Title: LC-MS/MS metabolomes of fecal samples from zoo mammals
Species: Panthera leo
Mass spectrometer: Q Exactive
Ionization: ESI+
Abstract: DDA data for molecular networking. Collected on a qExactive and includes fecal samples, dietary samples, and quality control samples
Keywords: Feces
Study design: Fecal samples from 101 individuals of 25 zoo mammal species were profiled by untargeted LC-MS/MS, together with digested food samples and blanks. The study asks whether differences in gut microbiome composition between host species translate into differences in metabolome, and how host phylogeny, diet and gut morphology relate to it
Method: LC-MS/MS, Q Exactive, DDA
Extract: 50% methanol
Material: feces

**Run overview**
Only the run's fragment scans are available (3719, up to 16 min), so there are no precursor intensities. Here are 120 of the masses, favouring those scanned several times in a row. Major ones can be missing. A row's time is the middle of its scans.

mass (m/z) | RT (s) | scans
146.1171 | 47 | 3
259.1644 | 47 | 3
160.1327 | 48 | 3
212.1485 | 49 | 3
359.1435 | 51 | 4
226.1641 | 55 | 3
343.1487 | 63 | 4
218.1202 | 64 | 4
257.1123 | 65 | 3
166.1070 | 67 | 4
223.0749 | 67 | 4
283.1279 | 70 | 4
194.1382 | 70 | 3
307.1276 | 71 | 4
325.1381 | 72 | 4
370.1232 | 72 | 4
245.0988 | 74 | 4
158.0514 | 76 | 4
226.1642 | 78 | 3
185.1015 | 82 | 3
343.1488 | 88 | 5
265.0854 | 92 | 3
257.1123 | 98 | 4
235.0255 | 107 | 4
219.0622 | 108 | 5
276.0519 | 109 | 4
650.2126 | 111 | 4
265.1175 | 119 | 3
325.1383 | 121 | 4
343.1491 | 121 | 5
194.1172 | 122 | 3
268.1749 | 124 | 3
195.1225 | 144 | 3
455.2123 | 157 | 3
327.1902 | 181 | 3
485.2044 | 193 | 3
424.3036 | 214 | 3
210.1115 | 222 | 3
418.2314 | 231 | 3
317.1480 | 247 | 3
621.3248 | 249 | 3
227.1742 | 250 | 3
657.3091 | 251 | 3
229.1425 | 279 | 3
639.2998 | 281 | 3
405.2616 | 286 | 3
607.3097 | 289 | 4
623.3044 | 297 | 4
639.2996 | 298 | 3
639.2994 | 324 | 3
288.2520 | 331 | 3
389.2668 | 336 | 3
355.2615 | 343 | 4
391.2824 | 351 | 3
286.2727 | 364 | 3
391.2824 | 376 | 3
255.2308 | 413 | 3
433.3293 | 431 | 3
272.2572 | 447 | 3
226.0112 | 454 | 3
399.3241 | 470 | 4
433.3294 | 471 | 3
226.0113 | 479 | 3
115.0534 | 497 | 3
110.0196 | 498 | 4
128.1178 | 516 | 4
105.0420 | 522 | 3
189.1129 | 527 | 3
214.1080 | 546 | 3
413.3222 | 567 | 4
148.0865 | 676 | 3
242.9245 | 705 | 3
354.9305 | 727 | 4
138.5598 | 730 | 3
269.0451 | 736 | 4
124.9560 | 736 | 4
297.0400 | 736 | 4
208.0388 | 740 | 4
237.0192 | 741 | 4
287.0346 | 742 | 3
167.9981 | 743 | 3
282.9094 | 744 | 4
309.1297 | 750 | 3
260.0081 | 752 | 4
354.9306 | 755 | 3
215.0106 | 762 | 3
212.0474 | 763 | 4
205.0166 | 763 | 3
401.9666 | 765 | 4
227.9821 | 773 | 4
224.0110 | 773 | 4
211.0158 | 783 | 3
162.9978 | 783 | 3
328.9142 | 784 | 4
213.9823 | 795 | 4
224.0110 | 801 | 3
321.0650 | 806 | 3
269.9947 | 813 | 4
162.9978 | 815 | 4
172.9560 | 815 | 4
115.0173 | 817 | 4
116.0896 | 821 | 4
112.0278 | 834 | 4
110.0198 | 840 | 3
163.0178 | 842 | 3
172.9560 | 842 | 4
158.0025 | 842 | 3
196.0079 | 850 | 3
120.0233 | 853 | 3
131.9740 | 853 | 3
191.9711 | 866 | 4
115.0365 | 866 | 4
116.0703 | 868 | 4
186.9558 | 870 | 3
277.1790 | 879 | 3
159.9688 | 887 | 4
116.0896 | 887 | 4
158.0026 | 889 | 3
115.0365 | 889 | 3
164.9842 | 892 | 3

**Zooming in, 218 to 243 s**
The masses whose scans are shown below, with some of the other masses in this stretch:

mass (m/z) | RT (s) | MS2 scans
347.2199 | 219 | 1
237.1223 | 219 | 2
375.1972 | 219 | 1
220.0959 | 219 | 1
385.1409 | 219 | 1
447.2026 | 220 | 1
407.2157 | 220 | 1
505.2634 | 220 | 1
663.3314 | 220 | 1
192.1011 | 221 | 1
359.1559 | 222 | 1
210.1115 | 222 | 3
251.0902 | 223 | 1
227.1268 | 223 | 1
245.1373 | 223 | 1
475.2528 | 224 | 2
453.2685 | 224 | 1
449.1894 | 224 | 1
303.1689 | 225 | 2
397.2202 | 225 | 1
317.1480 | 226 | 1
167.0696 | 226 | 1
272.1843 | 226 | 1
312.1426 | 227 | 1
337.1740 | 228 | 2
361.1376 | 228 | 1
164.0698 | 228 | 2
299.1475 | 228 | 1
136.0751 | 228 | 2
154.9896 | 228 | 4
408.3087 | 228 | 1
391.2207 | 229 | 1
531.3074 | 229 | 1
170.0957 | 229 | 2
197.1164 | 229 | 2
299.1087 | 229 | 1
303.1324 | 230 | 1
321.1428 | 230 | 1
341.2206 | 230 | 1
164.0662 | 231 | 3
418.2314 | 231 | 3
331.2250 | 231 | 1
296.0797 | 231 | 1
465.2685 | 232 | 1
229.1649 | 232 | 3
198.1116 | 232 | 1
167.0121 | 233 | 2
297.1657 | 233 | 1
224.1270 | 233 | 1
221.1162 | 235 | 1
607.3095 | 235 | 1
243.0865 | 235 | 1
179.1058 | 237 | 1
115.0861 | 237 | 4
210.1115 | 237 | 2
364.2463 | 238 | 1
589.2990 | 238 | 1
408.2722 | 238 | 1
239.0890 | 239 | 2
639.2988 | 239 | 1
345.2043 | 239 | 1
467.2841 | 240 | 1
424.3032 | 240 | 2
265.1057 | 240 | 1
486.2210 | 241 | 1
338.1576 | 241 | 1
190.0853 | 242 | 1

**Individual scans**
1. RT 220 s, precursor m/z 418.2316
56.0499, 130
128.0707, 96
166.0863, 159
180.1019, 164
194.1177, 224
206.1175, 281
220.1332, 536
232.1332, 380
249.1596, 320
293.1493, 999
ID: Best ion formula, uncertain: C22H32N3O5+.
Peak assignments:
  56.0499 = C3H6N+
  128.0707 = C6H10NO2+
  166.0863 = C9H12NO2+
  180.1019 = C10H14NO2+
  194.1177 = C11H16NO2+
  206.1175 = C12H16NO2+
  220.1332 = C13H18NO2+ loss of C9H14N2O3
  232.1332 = C14H18NO2+ loss of C8H14N2O3
  249.1596 = C14H21N2O2+ loss of C8H11NO3
  293.1493 = C15H21N2O4+ loss of C7H11NO

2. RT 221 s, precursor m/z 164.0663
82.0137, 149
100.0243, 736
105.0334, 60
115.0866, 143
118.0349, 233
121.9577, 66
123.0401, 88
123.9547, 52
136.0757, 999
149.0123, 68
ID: Formula: undetermined. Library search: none.

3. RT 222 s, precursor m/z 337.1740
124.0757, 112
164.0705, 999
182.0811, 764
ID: C17H25N2O5+; most likely C17H24N2O5 as [M+H]+. No structure assigned. This scan alone may not settle the call.
Peak assignments:
  124.0757 = C7H10NO+
  164.0705 = C9H10NO2+ loss of C8H15NO3
  182.0811 = C9H12NO3+ loss of C8H13NO2

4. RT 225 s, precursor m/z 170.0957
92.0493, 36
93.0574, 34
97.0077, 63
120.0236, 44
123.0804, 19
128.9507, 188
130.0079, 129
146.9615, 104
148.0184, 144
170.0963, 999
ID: Best ion formula, uncertain: C12H12N+.

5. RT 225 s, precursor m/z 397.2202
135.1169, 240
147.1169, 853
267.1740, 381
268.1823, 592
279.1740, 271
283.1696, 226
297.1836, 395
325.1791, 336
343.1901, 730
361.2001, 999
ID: Best formula C21H32O7 as [M+H]+; not identified further.
Peak assignments:
  135.1169 = C10H15+
  147.1169 = C11H15+
  267.1740 = C19H23O+
  268.1823 = C19H24O+•
  279.1740 = C20H23O+
  283.1696 = C19H23O2+
  325.1791 = C21H25O3+
  343.1901 = C21H27O4+ loss of 3 H2O
  361.2001 = C21H29O5+ loss of 2 H2O

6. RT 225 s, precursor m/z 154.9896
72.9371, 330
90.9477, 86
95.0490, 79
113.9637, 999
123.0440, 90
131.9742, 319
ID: Reads as inorganic or metal-containing ion.

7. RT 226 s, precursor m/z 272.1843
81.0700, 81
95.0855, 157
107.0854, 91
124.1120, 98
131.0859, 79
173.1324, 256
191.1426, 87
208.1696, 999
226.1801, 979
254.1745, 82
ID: C14H26NO4+; most likely C14H25NO4 as [M+H]+. No structure assigned.
Peak assignments:
  81.0700 = C6H9+ loss of C8H17NO4
  95.0855 = C7H11+ loss of C7H15NO4
  107.0854 = C8H11+ loss of C6H15NO4
  124.1120 = C8H14N+ loss of C6H12O4
  131.0859 = C10H11+
  173.1324 = C13H17+
  191.1426 = C13H19O+
  208.1696 = C13H22NO+ loss of CH2O2 + H2O
  226.1801 = C13H24NO2+ loss of CH2O2
  254.1745 = C14H24NO3+ loss of H2O
Structure candidates for C14H25NO4 [M+H]+, most likely first:
  0.13 2-amino-6-[1-(carboxymethyl)cyclohexyl]hexanoic acid, NC(CCCCC1(CC(=O)O)CCCCC1)C(=O)O (in silico)
  0.07 NC(CCCCC=CCCCCCC(=O)O)C(=O)O (in silico)
  0.80 not listed

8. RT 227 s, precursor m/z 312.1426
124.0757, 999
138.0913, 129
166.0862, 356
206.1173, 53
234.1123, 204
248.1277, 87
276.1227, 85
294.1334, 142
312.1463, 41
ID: Composition C15H22NO6+; not identified further.
Peak assignments:
  124.0757 = C7H10NO+ loss of C8H12O5
  138.0913 = C8H12NO+ loss of C7H10O5
  166.0862 = C9H12NO2+ loss of C6H10O4
  206.1173 = C12H16NO2+ loss of C3H6O4
  234.1123 = C13H16NO3+ loss of C2H6O3
  248.1277 = C14H18NO3+ loss of CH2O2 + H2O
  276.1227 = C15H18NO4+ loss of 2 H2O
  294.1334 = C15H20NO5+ loss of H2O
  312.1463 = precursor

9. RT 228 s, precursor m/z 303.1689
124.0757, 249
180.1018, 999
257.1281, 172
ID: Best ion formula, uncertain: C17H23N2O3+.
Peak assignments:
  124.0757 = C7H10NO+ loss of C10H13NO2
  180.1018 = C10H14NO2+ loss of C7H9NO
  257.1281 = C15H17N2O2+ loss of C2H6O

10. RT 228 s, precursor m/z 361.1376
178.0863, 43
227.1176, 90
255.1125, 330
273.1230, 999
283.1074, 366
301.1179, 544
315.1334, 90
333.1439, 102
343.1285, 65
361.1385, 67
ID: C18H21N2O6+; most likely C18H20N2O6 as [M+H]+. No structure assigned.
Peak assignments:
  178.0863 = C10H12NO2+ loss of C8H9NO4
  227.1176 = C14H15N2O+ loss of C4H6O5
  255.1125 = C15H15N2O2+ loss of C3H6O4
  273.1230 = C15H17N2O3+ loss of C3H4O3
  283.1074 = C16H15N2O3+ loss of C2H6O3
  301.1179 = C16H17N2O4+ loss of C2H4O2
  315.1334 = C17H19N2O4+ loss of CH2O2
  333.1439 = C17H21N2O5+ loss of CO
  343.1285 = C18H19N2O5+ loss of H2O
  361.1385 = precursor
Structure candidates for C18H20N2O6 [M+H]+, most likely first:
  0.09 CC1=C(CCC(=O)O)C(=Cc2[nH]c(C=O)c(C)c2CCC(=O)O)NC1=O (in silico)
  0.03 Cc1c(-c2[nH]c(C=O)c(CCC(=O)O)c2C)[nH]c(C=O)c1CCC(=O)O (in silico)
  0.03 Cc1c(C=O)[nH]c(-c2[nH]c(C=O)c(C)c2CCC(=O)O)c1CCC(=O)O (in silico)
  0.85 not listed

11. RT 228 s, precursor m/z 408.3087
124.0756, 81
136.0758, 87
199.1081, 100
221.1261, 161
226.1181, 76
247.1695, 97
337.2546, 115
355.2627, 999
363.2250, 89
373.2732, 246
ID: Tentatively 7alpha-hydroxy-3-oxo-5beta-cholan-24-oate, CC(CCC(=O)O)C1CCC2C3C(O)CC4CC(=O)CCC4(C)C3CCC12C or a related isomer (C24H38O4, [M+NH4]+). Likely class: Steroids and steroid derivatives.
Peak assignments:
  247.1695 = C16H23O2+ loss of C8H19NO2
  355.2627 = C24H35O2+ loss of 2 H2O + NH3
  373.2732 = C24H37O3+ loss of H2O + NH3

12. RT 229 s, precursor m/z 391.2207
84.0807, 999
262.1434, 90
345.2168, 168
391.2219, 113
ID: Composition C21H31N2O5+; not identified further.
Peak assignments:
  84.0807 = C5H10N+
  262.1434 = C15H20NO3+ loss of C6H11NO2
  345.2168 = C20H29N2O3+ loss of CH2O2
  391.2219 = precursor

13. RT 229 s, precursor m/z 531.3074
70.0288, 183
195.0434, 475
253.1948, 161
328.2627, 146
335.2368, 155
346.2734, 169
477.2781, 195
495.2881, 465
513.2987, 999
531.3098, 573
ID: Best ion formula, uncertain: C26H47N2O7S+. This spectrum alone may not be enough to confirm it.
Peak assignments:
  70.0288 = C3H4NO+
  253.1948 = C19H25+
  328.2627 = C22H34NO+
  346.2734 = C22H36NO2+ loss of C4H11NO5S
  477.2781 = C26H41N2O4S+ loss of 3 H2O
  495.2881 = C26H43N2O5S+ loss of 2 H2O
  513.2987 = C26H45N2O6S+ loss of H2O
  531.3098 = precursor

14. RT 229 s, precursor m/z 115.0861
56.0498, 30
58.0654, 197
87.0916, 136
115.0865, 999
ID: [M+H]+ of C5H10N2O; best candidate, uncertain: 1,3-Dimethyl-2-imidazolidinone, CN1CCN(C)C1=O.
Peak assignments:
  56.0498 = C3H6N+ loss of C2H5NO
  58.0654 = C3H8N+ loss of C2H3NO
  87.0916 = C4H11N2+ loss of CO
  115.0865 = precursor
Structure candidates for C5H10N2O [M+H]+, most likely first:
  0.68 1,3-Dimethyl-2-imidazolidinone, CN1CCN(C)C1=O
  0.07 1-methylpiperazin-2-one, CN1CCNCC1=O
  0.25 not listed

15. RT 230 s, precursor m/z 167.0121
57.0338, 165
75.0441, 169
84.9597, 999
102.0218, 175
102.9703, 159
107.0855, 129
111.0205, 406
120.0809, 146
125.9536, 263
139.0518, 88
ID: Reads as inorganic or metal-containing ion. This scan alone may not settle the call.

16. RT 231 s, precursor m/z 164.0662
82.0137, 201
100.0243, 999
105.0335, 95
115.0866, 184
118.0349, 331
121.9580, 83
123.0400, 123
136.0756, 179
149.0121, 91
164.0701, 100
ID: Formula: undetermined. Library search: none.

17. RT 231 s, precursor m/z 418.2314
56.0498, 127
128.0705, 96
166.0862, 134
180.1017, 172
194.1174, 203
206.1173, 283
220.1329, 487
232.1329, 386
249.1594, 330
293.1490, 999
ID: Best ion formula, uncertain: C22H32N3O5+.
Peak assignments:
  56.0498 = C3H6N+
  128.0705 = C6H10NO2+
  166.0862 = C9H12NO2+
  180.1017 = C10H14NO2+
  194.1174 = C11H16NO2+
  206.1173 = C12H16NO2+
  220.1329 = C13H18NO2+ loss of C9H14N2O3
  232.1329 = C14H18NO2+ loss of C8H14N2O3
  249.1594 = C14H21N2O2+ loss of C8H11NO3
  293.1490 = C15H21N2O4+ loss of C7H11NO

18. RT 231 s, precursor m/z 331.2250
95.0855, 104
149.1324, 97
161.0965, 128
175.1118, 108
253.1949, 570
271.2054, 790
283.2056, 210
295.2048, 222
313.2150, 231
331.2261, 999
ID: Composition C21H31O3+; not identified further.
Peak assignments:
  95.0855 = C7H11+
  149.1324 = C11H17+ loss of C10H14O3
  161.0965 = C11H13O+ loss of C10H18O2
  175.1118 = C12H15O+ loss of C9H16O2
  253.1949 = C19H25+ loss of C2H6O3
  271.2054 = C19H27O+ loss of C2H4O2
  283.2056 = C20H27O+ loss of CH4O2
  295.2048 = C21H27O+ loss of 2 H2O
  313.2150 = C21H29O2+ loss of H2O
  331.2261 = precursor

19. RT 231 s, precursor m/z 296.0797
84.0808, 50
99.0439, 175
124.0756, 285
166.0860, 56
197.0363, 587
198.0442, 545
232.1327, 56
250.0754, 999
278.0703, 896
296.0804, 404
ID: Ion C11H14N5O3S+; neutral C11H13N5O3S, RDBE 8; structure open.
Peak assignments:
  84.0808 = C5H10N+
  99.0439 = C5H7O2+ loss of C6H7N5OS
  124.0756 = C7H10NO+ loss of C4H4N4O2S
  166.0860 = C9H12NO2+ loss of C2H2N4OS
  197.0363 = C6H7N5OS+•
  198.0442 = C6H8N5OS+ loss of C5H6O2
  250.0754 = C10H12N5OS+ loss of CH2O2
  278.0703 = C11H12N5O2S+ loss of H2O
  296.0804 = precursor

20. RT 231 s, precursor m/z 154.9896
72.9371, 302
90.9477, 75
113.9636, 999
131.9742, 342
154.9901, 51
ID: Reads as inorganic or metal-containing ion.

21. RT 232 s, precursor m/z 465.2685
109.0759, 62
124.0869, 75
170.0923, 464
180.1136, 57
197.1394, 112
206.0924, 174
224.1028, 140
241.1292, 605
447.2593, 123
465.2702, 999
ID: C23H37N4O6+; most likely C23H36N4O6 as [M+H]+. No structure assigned. Likely class: Peptidomimetics.
Peak assignments:
  109.0759 = C6H9N2+
  124.0869 = C6H10N3+
  170.0923 = C7H12N3O2+
  180.1136 = C9H14N3O+
  197.1394 = C9H17N4O+
  206.0924 = C10H12N3O2+
  224.1028 = C10H14N3O3+
  241.1292 = C10H17N4O3+
  447.2593 = C23H35N4O5+ loss of H2O
  465.2702 = precursor

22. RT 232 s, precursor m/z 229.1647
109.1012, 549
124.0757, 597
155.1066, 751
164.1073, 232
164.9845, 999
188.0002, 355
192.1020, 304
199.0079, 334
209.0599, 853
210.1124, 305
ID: Composition C10H21N4O2+; not identified further. This scan alone may not settle the call.

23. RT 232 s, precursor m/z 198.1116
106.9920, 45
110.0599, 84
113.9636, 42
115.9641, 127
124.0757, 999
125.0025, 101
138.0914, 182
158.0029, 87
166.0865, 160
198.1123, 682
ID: C10H16NO3+; most likely C10H15NO3 as [M+H]+. No structure assigned.
Peak assignments:
  110.0599 = C6H8NO+ loss of C4H8O2
  124.0757 = C7H10NO+ loss of C3H6O2
  138.0914 = C8H12NO+ loss of C2H4O2
  166.0865 = C9H12NO2+ loss of CH4O
  198.1123 = precursor

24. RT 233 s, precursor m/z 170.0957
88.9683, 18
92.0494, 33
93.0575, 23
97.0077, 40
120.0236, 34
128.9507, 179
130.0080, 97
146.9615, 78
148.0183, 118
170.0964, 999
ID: Best ion formula, uncertain: C12H12N+.

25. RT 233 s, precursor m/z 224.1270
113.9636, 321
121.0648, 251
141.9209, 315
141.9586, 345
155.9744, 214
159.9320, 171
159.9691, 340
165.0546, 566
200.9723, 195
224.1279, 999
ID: Best ion formula, uncertain: C12H18NO3+. This ion alone may not settle the call. Much of the strong signal is not assigned to this ion.

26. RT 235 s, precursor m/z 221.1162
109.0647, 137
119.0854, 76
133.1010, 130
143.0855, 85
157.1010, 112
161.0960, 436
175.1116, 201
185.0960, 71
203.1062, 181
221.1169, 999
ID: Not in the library, but it fragments like 8-Epi-Xanthatine (C=C1C(=O)OC2CC(C)C(C=CC(C)=O)=CCC12) offset by -26.0157 = -C2H2. Ion C13H17O3+, neutral C13H16O3. The link is tentative.
Peak assignments:
  109.0647 = C7H9O+ loss of C6H8O2
  119.0854 = C9H11+ loss of C4H6O3
  133.1010 = C10H13+ loss of C3H4O3
  143.0855 = C11H11+ loss of C2H6O3
  157.1010 = C12H13+ loss of CH2O2 + H2O
  161.0960 = C11H13O+ loss of C2H4O2
  175.1116 = C12H15O+ loss of CH2O2
  185.0960 = C13H13O+ loss of 2 H2O
  203.1062 = C13H15O2+ loss of H2O
  221.1169 = precursor

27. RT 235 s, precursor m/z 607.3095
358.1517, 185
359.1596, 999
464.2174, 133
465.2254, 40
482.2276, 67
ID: C33H43N4O7+; most likely C33H42N4O7 as [M+H]+. No structure assigned.
Peak assignments:
  358.1517 = C19H22N2O5+•
  359.1596 = C19H23N2O5+
  464.2174 = C26H30N3O5+ loss of C7H13NO2
  482.2276 = C26H32N3O6+ loss of C7H11NO

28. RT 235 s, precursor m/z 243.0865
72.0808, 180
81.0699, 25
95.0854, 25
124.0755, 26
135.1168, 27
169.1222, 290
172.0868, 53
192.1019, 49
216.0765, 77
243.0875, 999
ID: Best ion formula, uncertain: C12H11N4O2+.

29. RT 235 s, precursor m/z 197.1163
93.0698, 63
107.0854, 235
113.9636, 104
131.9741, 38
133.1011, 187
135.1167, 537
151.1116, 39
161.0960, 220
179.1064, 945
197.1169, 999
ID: Loliolide, C11H16O3, [M+H]+, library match (level 2). SMILES O=C1C=C2C(C)(C)CC(O)CC2(C)O1. (Organoheterocyclic compounds / Benzofurans).
Peak assignments:
  93.0698 = C7H9+ loss of C4H8O3
  107.0854 = C8H11+ loss of C3H6O3
  133.1011 = C10H13+ loss of CH2O2 + H2O
  135.1167 = C10H15+ loss of CH2O3
  151.1116 = C10H15O+ loss of CH2O2
  161.0960 = C11H13O+ loss of 2 H2O
  179.1064 = C11H15O2+ loss of H2O
  197.1169 = precursor

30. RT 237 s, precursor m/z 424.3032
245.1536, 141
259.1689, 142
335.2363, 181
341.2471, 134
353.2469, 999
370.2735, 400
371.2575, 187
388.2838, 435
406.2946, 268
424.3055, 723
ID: Tentatively CC(CCC(=O)O)C1CCC2C3C(O)CC4CC(O)C(N)CC4(C)C3CC(O)C12C or a related isomer (C24H41NO5, [M+H]+). Likely class: Steroids and steroid derivatives.
Peak assignments:
  335.2363 = C24H31O+
  341.2471 = C23H33O2+
  353.2469 = C24H33O2+
  370.2735 = C24H36NO2+ loss of 3 H2O
  371.2575 = C24H35O3+ loss of 2 H2O + NH3
  388.2838 = C24H38NO3+ loss of 2 H2O
  406.2946 = C24H40NO4+ loss of H2O
  424.3055 = precursor

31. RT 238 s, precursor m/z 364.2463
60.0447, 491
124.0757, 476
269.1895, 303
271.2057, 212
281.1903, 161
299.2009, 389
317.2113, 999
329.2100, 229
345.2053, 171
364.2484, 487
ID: C21H34NO4+; most likely C21H33NO4 as [M+H]+. No structure assigned. Likely class: Steroids and steroid derivatives.
Peak assignments:
  60.0447 = C2H6NO+
  124.0757 = C7H10NO+
  269.1895 = C19H25O+
  271.2057 = C19H27O+ loss of C2H7NO3
  281.1903 = C20H25O+
  299.2009 = C20H27O2+
  317.2113 = C20H29O3+ loss of CH5NO
  329.2100 = C21H29O3+ loss of H2O + NH3
  364.2484 = precursor

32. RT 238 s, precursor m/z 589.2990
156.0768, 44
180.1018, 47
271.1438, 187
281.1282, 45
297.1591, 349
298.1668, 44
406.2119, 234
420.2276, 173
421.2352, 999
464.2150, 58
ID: C33H41N4O6+; most likely C33H40N4O6 as [M+H]+. No structure assigned. Likely class: Tetrapyrroles and derivatives.
Peak assignments:
  156.0768 = C6H10N3O2+
  180.1018 = C10H14NO2+
  271.1438 = C16H19N2O2+
  281.1282 = C17H17N2O2+
  297.1591 = C18H21N2O2+
  406.2119 = C24H28N3O3+ loss of C9H13NO3
  420.2276 = C25H30N3O3+ loss of C8H11NO3
  421.2352 = C25H31N3O3+•
Structure candidates for C33H40N4O6 [M+H]+, most likely first:
  0.15 C=CC1=C(C)C(CC2=NC(=Cc3[nH]c(CC4NC(=O)C(C)=C4CC)c(C)c3CCC(=O)O)C(CCC(=O)O)=C2C)NC1=O
  0.85 not listed

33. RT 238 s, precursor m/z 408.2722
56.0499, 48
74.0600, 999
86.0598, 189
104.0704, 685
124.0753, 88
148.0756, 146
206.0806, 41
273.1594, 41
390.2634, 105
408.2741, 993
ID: C23H38NO5+ fits the precursor's mass; [M+H]+ of C23H37NO5. Structure not assigned.
Peak assignments:
  56.0499 = C3H6N+
  74.0600 = C3H8NO+
  86.0598 = C4H8NO+
  104.0704 = C4H10NO2+
  124.0753 = C7H10NO+
  148.0756 = C9H10NO+
  206.0806 = C11H12NO3+
  390.2634 = C23H36NO4+ loss of H2O
  408.2741 = precursor

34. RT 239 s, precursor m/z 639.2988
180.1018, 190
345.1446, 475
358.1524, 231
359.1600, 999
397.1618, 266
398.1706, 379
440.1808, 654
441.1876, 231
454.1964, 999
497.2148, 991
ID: C33H43N4O9+; most likely C33H42N4O9 as [M+H]+. No structure assigned. Likely class: Tetrapyrroles and derivatives.
Peak assignments:
  180.1018 = C10H14NO2+
  345.1446 = C18H21N2O5+
  358.1524 = C19H22N2O5+•
  359.1600 = C19H23N2O5+
  397.1618 = C21H23N3O5+•
  398.1706 = C21H24N3O5+
  440.1808 = C23H26N3O6+ loss of C10H17NO3
  441.1876 = C20H29N2O9+ loss of C13H14N2
  454.1964 = C24H28N3O6+ loss of C9H15NO3
  497.2148 = C26H31N3O7+•

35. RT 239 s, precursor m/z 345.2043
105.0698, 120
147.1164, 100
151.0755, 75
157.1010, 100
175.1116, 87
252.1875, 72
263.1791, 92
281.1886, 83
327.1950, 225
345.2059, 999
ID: Composition C21H29O4+; not identified further.
Peak assignments:
  105.0698 = C8H9+
  147.1164 = C11H15+ loss of C10H14O4
  151.0755 = C9H11O2+ loss of C12H18O2
  157.1010 = C12H13+ loss of C9H16O4
  175.1116 = C12H15O+ loss of C9H14O3
  252.1875 = C19H24+•
  263.1791 = C20H23+
  327.1950 = C21H27O3+ loss of H2O
  345.2059 = precursor

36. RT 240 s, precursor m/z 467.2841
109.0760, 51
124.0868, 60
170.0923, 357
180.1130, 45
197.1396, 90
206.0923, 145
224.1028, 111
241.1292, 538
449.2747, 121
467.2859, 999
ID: C23H39N4O6+; most likely C23H38N4O6 as [M+H]+. No structure assigned.
Peak assignments:
  109.0760 = C6H9N2+
  124.0868 = C6H10N3+
  170.0923 = C7H12N3O2+
  180.1130 = C9H14N3O+
  197.1396 = C9H17N4O+
  206.0923 = C10H12N3O2+
  224.1028 = C10H14N3O3+
  241.1292 = C10H17N4O3+
  449.2747 = C23H37N4O5+ loss of H2O
  467.2859 = precursor
Structure candidates for C23H38N4O6 [M+H]+, most likely first:
  0.22 Cn1cncc1CC(NC(=O)CCNC(=O)CCCCCCCCCCCC(=O)O)C(=O)O (in silico)
  0.78 not listed

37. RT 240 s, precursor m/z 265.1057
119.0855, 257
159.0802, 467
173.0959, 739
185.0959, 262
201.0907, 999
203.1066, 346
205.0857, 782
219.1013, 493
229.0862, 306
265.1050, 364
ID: Level 4: C14H16O5 | [M+H]+.
Peak assignments:
  119.0855 = C9H11+ loss of C5H6O5
  159.0802 = C11H11O+ loss of C3H6O4
  173.0959 = C12H13O+ loss of C2H4O4
  185.0959 = C13H13O+ loss of CH4O4
  201.0907 = C13H13O2+ loss of CH2O2 + H2O
  203.1066 = C13H15O2+ loss of CH2O3
  205.0857 = C12H13O3+ loss of C2H4O2
  219.1013 = C13H15O3+ loss of CH2O2
  229.0862 = C14H13O3+ loss of 2 H2O
  265.1050 = precursor

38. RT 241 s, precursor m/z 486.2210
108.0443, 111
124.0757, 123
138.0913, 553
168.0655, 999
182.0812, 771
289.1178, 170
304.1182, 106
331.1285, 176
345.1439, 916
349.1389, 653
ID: Low-mass fragments fit 168.0655 C8H10NO3+, 138.0913 C8H12NO+, 124.0757 C7H10NO+, 108.0443 C6H6NO+. Tentative formulas, best first: C25H32N3O7+ 0.42. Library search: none.

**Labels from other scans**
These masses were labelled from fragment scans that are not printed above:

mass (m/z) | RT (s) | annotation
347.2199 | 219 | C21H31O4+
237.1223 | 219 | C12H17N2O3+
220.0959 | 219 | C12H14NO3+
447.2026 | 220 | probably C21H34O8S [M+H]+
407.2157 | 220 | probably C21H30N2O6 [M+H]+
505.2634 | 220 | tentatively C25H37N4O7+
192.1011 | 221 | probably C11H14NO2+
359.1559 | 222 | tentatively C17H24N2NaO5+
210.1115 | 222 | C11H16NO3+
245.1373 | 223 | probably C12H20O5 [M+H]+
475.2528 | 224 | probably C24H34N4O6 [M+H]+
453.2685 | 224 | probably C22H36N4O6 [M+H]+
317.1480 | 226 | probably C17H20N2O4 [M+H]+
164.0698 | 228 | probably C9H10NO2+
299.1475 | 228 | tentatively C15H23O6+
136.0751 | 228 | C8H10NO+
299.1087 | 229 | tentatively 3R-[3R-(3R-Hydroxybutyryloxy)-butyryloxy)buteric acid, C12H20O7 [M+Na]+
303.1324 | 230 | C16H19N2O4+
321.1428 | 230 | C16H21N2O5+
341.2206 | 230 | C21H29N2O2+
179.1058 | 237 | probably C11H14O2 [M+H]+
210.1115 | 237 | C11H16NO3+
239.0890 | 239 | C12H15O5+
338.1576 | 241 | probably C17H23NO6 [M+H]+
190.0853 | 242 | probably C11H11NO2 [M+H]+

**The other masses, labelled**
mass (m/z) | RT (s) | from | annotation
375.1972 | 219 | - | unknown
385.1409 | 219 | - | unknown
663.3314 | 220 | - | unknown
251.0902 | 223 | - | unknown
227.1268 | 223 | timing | probably [M+H-H2O]+ of the molecule that gives 245.1373 (C12H20O5)
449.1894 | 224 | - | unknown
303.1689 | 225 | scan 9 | tentatively C17H23N2O3+
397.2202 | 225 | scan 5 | probably C21H32O7 [M+H]+
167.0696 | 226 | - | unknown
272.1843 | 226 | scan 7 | probably C14H25NO4 [M+H]+
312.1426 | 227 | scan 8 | C15H22NO6+
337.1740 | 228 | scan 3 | probably C17H24N2O5 [M+H]+
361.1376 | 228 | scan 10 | probably C18H20N2O6 [M+H]+
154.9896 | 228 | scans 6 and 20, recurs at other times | probably an inorganic or metal-containing ion (perhaps background, or a peak's tail)
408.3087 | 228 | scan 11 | tentatively 7alpha-hydroxy-3-oxo-5beta-cholan-24-oate or an isomer, C24H38O4 [M+NH4]+
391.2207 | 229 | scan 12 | C21H31N2O5+
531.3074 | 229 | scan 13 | tentatively C26H47N2O7S+
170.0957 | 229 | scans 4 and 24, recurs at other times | tentatively C12H12N+ (perhaps background, or a peak's tail)
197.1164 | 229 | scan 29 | putatively Loliolide, C11H16O3 [M+H]+
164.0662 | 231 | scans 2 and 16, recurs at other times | unknown (perhaps background, or a peak's tail)
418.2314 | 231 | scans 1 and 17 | tentatively C22H32N3O5+
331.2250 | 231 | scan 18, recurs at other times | C21H31O3+ (perhaps background, or a peak's tail)
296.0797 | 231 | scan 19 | C11H14N5O3S+
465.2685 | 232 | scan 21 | probably C23H36N4O6 [M+H]+
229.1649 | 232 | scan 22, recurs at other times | probably C10H21N4O2+ (perhaps background, or a peak's tail)
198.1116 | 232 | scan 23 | probably C10H15NO3 [M+H]+
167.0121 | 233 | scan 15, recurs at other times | probably an inorganic or metal-containing ion (perhaps background, or a peak's tail)
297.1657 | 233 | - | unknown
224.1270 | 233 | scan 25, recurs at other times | tentatively C12H18NO3+ (the spectrum may be mixed) (perhaps background, or a peak's tail)
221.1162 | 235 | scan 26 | C13H17O3+
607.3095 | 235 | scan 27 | probably C33H42N4O7 [M+H]+
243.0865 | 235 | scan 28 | tentatively C12H11N4O2+
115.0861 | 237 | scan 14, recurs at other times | tentatively 1,3-Dimethyl-2-imidazolidinone, C5H10N2O [M+H]+ (perhaps background, or a peak's tail)
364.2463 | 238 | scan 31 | probably C21H33NO4 [M+H]+
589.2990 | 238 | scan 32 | probably C33H40N4O6 [M+H]+
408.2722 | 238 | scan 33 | probably C23H37NO5 [M+H]+
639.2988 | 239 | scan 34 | probably C33H42N4O9 [M+H]+
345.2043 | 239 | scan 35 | C21H29O4+
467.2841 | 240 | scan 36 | probably C23H38N4O6 [M+H]+
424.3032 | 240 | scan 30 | tentatively CC(CCC(=O)O)C1CCC2C3C(O)CC4CC(O)C(N)CC4(C)C3CC(O)C12C or an isomer, C24H41NO5 [M+H]+
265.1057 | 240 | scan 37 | probably C14H16O5 [M+H]+
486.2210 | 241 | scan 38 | unknown

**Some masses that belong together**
- At 223 s, 2 masses probably come from one molecule, C12H20O5: 245.1373 [M+H]+ and 227.1268 [M+H-H2O]+.